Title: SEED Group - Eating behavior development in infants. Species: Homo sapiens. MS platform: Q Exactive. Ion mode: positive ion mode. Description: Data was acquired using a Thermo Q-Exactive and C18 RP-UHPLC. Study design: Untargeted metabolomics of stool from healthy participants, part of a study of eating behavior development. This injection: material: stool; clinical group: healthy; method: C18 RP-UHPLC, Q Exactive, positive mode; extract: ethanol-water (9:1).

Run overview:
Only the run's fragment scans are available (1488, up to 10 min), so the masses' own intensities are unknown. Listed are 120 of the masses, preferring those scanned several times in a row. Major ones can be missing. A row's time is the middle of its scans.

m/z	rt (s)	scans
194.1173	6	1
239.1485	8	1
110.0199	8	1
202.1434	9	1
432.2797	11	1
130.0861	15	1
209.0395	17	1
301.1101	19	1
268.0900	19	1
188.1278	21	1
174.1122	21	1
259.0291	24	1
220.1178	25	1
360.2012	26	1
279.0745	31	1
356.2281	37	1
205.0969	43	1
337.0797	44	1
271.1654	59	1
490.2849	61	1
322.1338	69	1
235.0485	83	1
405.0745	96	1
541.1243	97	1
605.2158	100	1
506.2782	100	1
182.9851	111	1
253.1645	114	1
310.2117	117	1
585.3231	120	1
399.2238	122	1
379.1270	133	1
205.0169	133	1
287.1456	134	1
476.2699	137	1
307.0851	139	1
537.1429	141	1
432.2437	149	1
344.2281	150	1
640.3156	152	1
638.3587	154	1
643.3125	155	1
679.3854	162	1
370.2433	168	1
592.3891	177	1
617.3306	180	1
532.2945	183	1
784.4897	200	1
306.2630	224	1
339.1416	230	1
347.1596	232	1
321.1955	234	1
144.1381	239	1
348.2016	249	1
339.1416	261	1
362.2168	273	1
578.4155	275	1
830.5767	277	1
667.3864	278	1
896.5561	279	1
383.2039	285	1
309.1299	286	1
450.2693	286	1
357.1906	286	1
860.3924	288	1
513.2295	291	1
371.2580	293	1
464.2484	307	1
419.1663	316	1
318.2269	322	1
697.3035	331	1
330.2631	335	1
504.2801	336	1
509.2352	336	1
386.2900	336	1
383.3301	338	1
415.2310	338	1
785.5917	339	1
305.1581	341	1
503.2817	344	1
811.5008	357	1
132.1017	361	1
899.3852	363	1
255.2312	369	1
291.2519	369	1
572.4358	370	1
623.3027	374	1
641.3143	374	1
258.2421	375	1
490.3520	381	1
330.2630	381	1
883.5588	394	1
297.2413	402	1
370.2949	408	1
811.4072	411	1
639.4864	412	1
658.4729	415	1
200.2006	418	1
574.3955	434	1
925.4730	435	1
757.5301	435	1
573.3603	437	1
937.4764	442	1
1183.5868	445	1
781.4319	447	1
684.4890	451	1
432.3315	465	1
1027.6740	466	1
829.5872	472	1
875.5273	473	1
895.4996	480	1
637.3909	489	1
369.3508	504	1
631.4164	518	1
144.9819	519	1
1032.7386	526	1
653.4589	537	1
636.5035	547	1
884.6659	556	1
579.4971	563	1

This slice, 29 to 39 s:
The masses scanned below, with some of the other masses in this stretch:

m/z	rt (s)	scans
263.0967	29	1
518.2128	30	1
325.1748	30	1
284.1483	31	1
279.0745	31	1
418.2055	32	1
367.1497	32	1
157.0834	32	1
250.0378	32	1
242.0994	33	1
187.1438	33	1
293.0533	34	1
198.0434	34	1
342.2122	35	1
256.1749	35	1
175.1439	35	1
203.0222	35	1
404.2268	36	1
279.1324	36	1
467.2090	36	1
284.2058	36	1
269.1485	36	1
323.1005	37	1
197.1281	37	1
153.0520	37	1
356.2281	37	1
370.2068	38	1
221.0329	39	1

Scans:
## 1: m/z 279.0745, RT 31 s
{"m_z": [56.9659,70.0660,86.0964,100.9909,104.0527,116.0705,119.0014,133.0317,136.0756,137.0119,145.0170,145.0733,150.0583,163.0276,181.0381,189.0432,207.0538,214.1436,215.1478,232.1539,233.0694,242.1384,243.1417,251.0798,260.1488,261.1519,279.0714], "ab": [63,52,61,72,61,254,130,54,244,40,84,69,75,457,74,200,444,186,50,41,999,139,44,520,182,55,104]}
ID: Mass differences fit CO to 251.0798, CH2O2 to 233.0694. Small ions: 136.0756 C8H10NO+, 116.0705 C5H10NO2+, 86.0964 C5H12N+. Commonly read as 136.0756 (tyrosine immonium), though other structures fit.

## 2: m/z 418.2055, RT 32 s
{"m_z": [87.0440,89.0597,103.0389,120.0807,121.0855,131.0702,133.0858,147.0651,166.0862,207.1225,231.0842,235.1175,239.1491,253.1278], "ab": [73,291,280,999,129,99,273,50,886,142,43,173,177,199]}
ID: Tentative formulas, best first: C19H32NO9+, score 0.55. The first would be C19H28O9 as [M+NH4]+. If C19H32NO9+: assigned ions: 253.1278 C10H21O7+, 239.1491 C10H23O6+, 235.1175 C10H19O6+, 207.1225 C9H19O5+, 166.0862 C9H12NO2+, 147.0651 C6H11O4+, 131.0702 C6H11O3+, 103.0389 C4H7O3+, 89.0597 C4H9O2+, 87.0440 C4H7O2+.

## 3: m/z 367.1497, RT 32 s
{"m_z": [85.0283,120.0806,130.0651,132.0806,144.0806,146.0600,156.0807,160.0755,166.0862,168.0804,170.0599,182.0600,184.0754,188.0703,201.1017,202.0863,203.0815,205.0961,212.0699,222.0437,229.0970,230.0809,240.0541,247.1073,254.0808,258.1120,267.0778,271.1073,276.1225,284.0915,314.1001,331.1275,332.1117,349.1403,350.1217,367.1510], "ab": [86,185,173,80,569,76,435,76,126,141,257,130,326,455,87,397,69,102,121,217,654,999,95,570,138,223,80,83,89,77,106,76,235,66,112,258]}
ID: Mass differences fit H2O + NH3 to 332.1117, C6H10O5 to 205.0961. Tentative formulas, best first: C17H23N2O7+, score 0.91. The first would be C17H22N2O7 as [M+H]+. If C17H23N2O7+: assigned product ions: 350.1217 C17H20NO7+, 349.1403 C17H21N2O6+, 332.1117 C17H18NO6+, 331.1275 C17H19N2O5+, 284.0915 C16H14NO4+, 276.1225 C15H18NO4+, 271.1073 C15H15N2O3+, 258.1120 C15H16NO3+, 254.0808 C15H12NO3+, 247.1073 C13H15N2O3+, 230.0809 C13H12NO3+, 229.0970 C13H13N2O2+, 205.0961 C11H13N2O2+, 203.0815 C11H11N2O2+, 202.0863 C12H12NO2+, 201.1017 C12H13N2O+, 188.0703 C11H10NO2+, 184.0754 C12H10NO+, 182.0600 C12H8NO+, 170.0599 C11H8NO+, 168.0804 C12H10N+, 166.0862 C9H12NO2+, 160.0755 C10H10NO+, 156.0807 C11H10N+, 146.0600 C9H8NO+, 144.0806 C10H10N+, 132.0806 C9H10N+, 130.0651 C9H8N+, 120.0806 C8H10N+, 85.0283 C4H5O2+.

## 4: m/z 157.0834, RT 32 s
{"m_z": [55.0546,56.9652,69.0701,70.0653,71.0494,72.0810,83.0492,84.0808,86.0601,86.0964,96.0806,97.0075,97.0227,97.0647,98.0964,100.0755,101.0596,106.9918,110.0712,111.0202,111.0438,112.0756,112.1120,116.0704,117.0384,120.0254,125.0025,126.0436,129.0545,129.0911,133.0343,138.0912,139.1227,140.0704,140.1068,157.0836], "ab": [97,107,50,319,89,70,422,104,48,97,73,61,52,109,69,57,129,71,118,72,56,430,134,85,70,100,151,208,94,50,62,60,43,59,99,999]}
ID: Small ions: 116.0704 C5H10NO2+, 112.0756 C6H10NO+, 111.0438 C6H7O2+, 110.0712 C5H8N3+, 101.0596 C5H9O2+, 100.0755 C5H10NO+, 86.0601 C4H8NO+, 84.0808 C5H10N+, 83.0492 C5H7O+. Commonly read as 110.0712 (histidine immonium), 84.0808 (lysine or pipecolate immonium), though other structures fit.

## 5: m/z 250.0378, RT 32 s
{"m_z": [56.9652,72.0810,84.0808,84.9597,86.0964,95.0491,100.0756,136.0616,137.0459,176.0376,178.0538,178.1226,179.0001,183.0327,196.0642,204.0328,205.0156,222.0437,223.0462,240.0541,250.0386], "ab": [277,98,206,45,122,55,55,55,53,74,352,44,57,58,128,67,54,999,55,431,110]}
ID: Reads as calcium adduct ion (CaC10H12NO4+). This scan alone may not settle the call. (p = 0.92)

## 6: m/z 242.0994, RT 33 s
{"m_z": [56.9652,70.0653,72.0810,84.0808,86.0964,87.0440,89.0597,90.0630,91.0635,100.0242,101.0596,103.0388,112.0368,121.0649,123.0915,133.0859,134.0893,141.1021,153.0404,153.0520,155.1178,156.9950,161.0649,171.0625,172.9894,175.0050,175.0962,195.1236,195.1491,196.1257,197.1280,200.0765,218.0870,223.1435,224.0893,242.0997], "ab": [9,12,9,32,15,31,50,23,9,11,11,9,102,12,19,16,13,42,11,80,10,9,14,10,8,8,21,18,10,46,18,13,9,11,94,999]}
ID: [M+Na]+ of C9H17NO5; best candidate, uncertain: pantothenic acid, CC(C)(CO)C(O)C(=O)NCCC(=O)O. (p = 0.58).
Peaks:
242.0997 = C9H17NNaO5+ precursor
224.0893 = C9H15NNaO4+
175.0962 = C8H15O4+
171.0625 = C6H12NaO4+
153.0520 = C6H10NaO3+
121.0649 = C8H9O+
112.0368 = C3H7NNaO2+
103.0388 = C4H7O3+
101.0596 = C5H9O2+
89.0597 = C4H9O2+
87.0440 = C4H7O2+
86.0964 = C5H12N+
84.0808 = C5H10N+
72.0810 = C4H10N+
70.0653 = C4H8N+
Ranked candidates for C9H17NO5 [M+Na]+:
0.58 pantothenic acid, CC(C)(CO)C(O)C(=O)NCCC(=O)O
0.42 other

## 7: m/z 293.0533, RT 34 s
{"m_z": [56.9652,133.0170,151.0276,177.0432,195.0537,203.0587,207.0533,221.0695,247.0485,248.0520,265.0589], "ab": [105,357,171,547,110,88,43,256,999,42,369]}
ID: Reads as calcium adduct ion (CaC9H17O8+). (p = 0.74)

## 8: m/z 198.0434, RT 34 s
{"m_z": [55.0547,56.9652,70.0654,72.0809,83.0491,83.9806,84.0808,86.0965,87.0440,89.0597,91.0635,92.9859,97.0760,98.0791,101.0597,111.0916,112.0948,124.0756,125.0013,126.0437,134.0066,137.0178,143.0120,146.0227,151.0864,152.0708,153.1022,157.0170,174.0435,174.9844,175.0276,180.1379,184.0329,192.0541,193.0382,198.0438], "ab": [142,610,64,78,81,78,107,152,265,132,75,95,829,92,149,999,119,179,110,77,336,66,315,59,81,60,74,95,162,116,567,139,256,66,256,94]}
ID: Small ions: 101.0597 C5H9O2+, 97.0760 C5H9N2+, 89.0597 C4H9O2+, 87.0440 C4H7O2+, 83.0491 C5H7O+, 72.0809 C4H10N+, 70.0654 C4H8N+, 55.0547 C4H7+.

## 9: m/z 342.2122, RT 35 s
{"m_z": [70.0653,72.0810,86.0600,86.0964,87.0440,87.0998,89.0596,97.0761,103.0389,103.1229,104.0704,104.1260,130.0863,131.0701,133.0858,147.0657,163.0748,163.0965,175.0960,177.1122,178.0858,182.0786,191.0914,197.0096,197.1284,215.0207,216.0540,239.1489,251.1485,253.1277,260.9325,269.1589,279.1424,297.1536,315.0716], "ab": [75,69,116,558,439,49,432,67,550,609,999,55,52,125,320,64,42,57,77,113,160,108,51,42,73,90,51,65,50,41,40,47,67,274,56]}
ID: Tentative composition C14H32NO8+. (p = 0.74).
Peaks:
297.1536 = C12H25O8+
279.1424 = C12H23O7+
269.1589 = C11H25O7+
253.1277 = C10H21O7+
251.1485 = C11H23O6+
239.1489 = C10H23O6+
178.0858 = C10H12NO2+
177.1122 = C8H17O4+
175.0960 = C8H15O4+
163.0965 = C7H15O4+
163.0748 = C10H11O2+
147.0657 = C6H11O4+
131.0701 = C6H11O3+
103.0389 = C4H7O3+
89.0596 = C4H9O2+
87.0440 = C4H7O2+

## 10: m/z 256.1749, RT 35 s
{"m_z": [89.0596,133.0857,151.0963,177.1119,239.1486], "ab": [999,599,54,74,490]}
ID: Likely pentaethylene glycol, OCCOCCOCCOCCOCCO or a close isomer (C10H22O6, [M+NH4]+). (p = 0.75). Class: Organooxygen compounds.
Peaks:
239.1486 = C10H23O6+
177.1119 = C8H17O4+
151.0963 = C6H15O4+
89.0596 = C4H9O2+
Ranked candidates for C10H22O6 [M+NH4]+:
0.46 pentaethylene glycol, OCCOCCOCCOCCOCCO
0.54 other

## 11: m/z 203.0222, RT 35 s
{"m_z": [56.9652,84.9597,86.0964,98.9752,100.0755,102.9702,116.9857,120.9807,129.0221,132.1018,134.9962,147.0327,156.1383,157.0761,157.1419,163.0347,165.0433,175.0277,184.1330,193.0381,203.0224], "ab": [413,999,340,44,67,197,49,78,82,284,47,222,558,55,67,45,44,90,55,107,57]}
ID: Reads as calcium adduct ion (CaC6H11O5+). (p = 0.56)

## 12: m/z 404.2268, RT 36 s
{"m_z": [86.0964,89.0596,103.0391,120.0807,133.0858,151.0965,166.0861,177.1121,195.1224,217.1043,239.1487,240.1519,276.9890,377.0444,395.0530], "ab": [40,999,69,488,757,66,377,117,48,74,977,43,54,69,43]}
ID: Tentative formulas, best first: C19H34NO8+, score 0.60. The first would be C19H30O8 as [M+NH4]+. If C19H34NO8+: assigned ions: 239.1487 C10H23O6+, 195.1224 C8H19O5+, 177.1121 C8H17O4+, 166.0861 C9H12NO2+, 151.0965 C6H15O4+, 103.0391 C4H7O3+, 89.0596 C4H9O2+.

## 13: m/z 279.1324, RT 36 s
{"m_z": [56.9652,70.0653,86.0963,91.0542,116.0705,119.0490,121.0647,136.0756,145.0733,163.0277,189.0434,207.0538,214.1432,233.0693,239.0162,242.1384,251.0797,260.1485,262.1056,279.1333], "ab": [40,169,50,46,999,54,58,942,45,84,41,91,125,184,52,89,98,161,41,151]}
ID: Likely tyrosyl-proline, NC(Cc1ccc(O)cc1)C(=O)N1CCCC1C(=O)O or a close isomer (C14H18N2O4, [M+H]+). (p = 0.75). Class: Carboxylic acids and derivatives.
Peaks:
279.1333 = C14H19N2O4+ precursor
136.0756 = C8H10NO+
121.0647 = C8H9O+
119.0490 = C8H7O+
116.0705 = C5H10NO2+
91.0542 = C7H7+
86.0963 = C5H12N+
70.0653 = C4H8N+

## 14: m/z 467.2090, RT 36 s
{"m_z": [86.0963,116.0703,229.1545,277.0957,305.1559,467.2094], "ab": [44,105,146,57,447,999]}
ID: Likely formula C18H36O12 ([M+Na]+, ion C18H36NaO12+). (p = 0.92). Class: Organooxygen compounds. This ion alone may not settle the call.
Peaks:
467.2094 = C18H36NaO12+ precursor
305.1559 = C12H26NaO7+

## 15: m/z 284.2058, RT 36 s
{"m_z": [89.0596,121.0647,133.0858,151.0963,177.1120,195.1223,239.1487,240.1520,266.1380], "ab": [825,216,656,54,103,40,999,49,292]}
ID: Likely formula C12H26O6 ([M+NH4]+, ion C12H30NO6+). (p = 0.83). Class: Organooxygen compounds. This scan alone may not settle the call.
Peaks:
239.1487 = C10H23O6+
195.1223 = C8H19O5+
151.0963 = C6H15O4+
121.0647 = C8H9O+
89.0596 = C4H9O2+
Ranked candidates for C12H26O6 [M+NH4]+:
0.44 3,6,9,12,15-Pentaoxaheptadecan-1-ol, CCOCCOCCOCCOCCOCCO
0.56 other

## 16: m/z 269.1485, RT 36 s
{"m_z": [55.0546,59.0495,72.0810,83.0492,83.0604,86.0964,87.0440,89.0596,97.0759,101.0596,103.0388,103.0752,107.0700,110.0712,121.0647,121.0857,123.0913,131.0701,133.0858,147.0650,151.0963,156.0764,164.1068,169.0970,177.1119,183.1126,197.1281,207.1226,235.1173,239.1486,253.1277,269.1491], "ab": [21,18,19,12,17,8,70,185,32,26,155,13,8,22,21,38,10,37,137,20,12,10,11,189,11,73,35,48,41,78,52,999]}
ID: Tentative formulas, best first: C13H21N2O4+, score 0.76. The first would be C13H20N2O4 as [M+H]+. If C13H21N2O4+: fragments: 197.1281 C10H17N2O2+, 183.1126 C9H15N2O2+, 177.1119 C8H17O4+, 169.0970 C8H13N2O2+, 164.1068 C10H14NO+, 151.0963 C6H15O4+, 147.0650 C6H11O4+, 131.0701 C6H11O3+, 121.0857 C5H13O3+, 121.0647 C8H9O+, 107.0700 C4H11O3+, 103.0752 C5H11O2+, 103.0388 C4H7O3+, 101.0596 C5H9O2+, 97.0759 C5H9N2+, 89.0596 C4H9O2+, 87.0440 C4H7O2+, 86.0964 C5H12N+, 83.0604 C4H7N2+, 83.0492 C5H7O+, 72.0810 C4H10N+, 59.0495 C3H7O+, 55.0546 C4H7+.

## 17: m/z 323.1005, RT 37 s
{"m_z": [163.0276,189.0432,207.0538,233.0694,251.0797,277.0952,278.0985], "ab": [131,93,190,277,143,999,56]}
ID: Reads as metal adduct ion. (p = 0.51)

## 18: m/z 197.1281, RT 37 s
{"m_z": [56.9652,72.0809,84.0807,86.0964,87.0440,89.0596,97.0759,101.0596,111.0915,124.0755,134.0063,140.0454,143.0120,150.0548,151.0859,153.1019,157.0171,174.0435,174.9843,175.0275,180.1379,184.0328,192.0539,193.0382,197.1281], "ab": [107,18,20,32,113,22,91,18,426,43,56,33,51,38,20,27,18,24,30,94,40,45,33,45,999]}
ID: Tentative composition C10H17N2O2+. (p = 0.86).
Peaks:
197.1281 = C10H17N2O2+ precursor
153.1019 = C8H13N2O+
151.0859 = C8H11N2O+
124.0755 = C7H10NO+
111.0915 = C6H11N2+
101.0596 = C5H9O2+
97.0759 = C5H9N2+
87.0440 = C4H7O2+
86.0964 = C5H12N+
84.0807 = C5H10N+
72.0809 = C4H10N+

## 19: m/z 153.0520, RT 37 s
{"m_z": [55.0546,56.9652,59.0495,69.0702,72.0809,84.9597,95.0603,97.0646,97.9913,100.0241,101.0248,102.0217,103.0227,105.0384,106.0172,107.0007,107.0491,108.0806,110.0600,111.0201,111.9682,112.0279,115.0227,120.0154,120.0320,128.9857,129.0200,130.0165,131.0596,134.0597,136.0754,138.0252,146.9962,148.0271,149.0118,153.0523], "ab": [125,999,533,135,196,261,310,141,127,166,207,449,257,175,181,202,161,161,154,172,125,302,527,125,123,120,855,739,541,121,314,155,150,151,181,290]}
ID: Small ions: 97.0646 C6H9O+, 95.0603 C5H7N2+, 69.0702 C5H9+, 59.0495 C3H7O+, 55.0546 C4H7+.

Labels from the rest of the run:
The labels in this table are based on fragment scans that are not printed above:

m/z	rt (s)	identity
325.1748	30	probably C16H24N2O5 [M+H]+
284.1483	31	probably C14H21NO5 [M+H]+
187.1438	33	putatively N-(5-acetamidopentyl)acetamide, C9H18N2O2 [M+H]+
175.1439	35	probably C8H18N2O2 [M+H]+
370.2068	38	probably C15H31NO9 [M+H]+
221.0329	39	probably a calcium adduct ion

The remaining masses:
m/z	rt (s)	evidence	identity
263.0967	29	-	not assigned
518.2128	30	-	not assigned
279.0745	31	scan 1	not assigned
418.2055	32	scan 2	not assigned
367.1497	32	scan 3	not assigned
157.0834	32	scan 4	not assigned
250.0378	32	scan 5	probably a calcium adduct ion
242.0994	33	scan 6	tentatively pantothenic acid, C9H17NO5 [M+Na]+
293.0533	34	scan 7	probably a calcium adduct ion
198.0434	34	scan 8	not assigned
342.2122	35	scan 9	tentatively C14H32NO8+
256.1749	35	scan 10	likely pentaethylene glycol or an isomer, C10H22O6 [M+NH4]+, usually a lab contaminant
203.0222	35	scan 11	probably a calcium adduct ion
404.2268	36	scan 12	not assigned
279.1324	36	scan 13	likely tyrosyl-proline or an isomer, C14H18N2O4 [M+H]+
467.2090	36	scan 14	probably C18H36O12 [M+Na]+
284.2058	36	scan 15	probably C12H26O6 [M+NH4]+
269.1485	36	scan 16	not assigned
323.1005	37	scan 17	probably a metal adduct ion
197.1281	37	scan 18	tentatively C10H17N2O2+
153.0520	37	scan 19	not assigned
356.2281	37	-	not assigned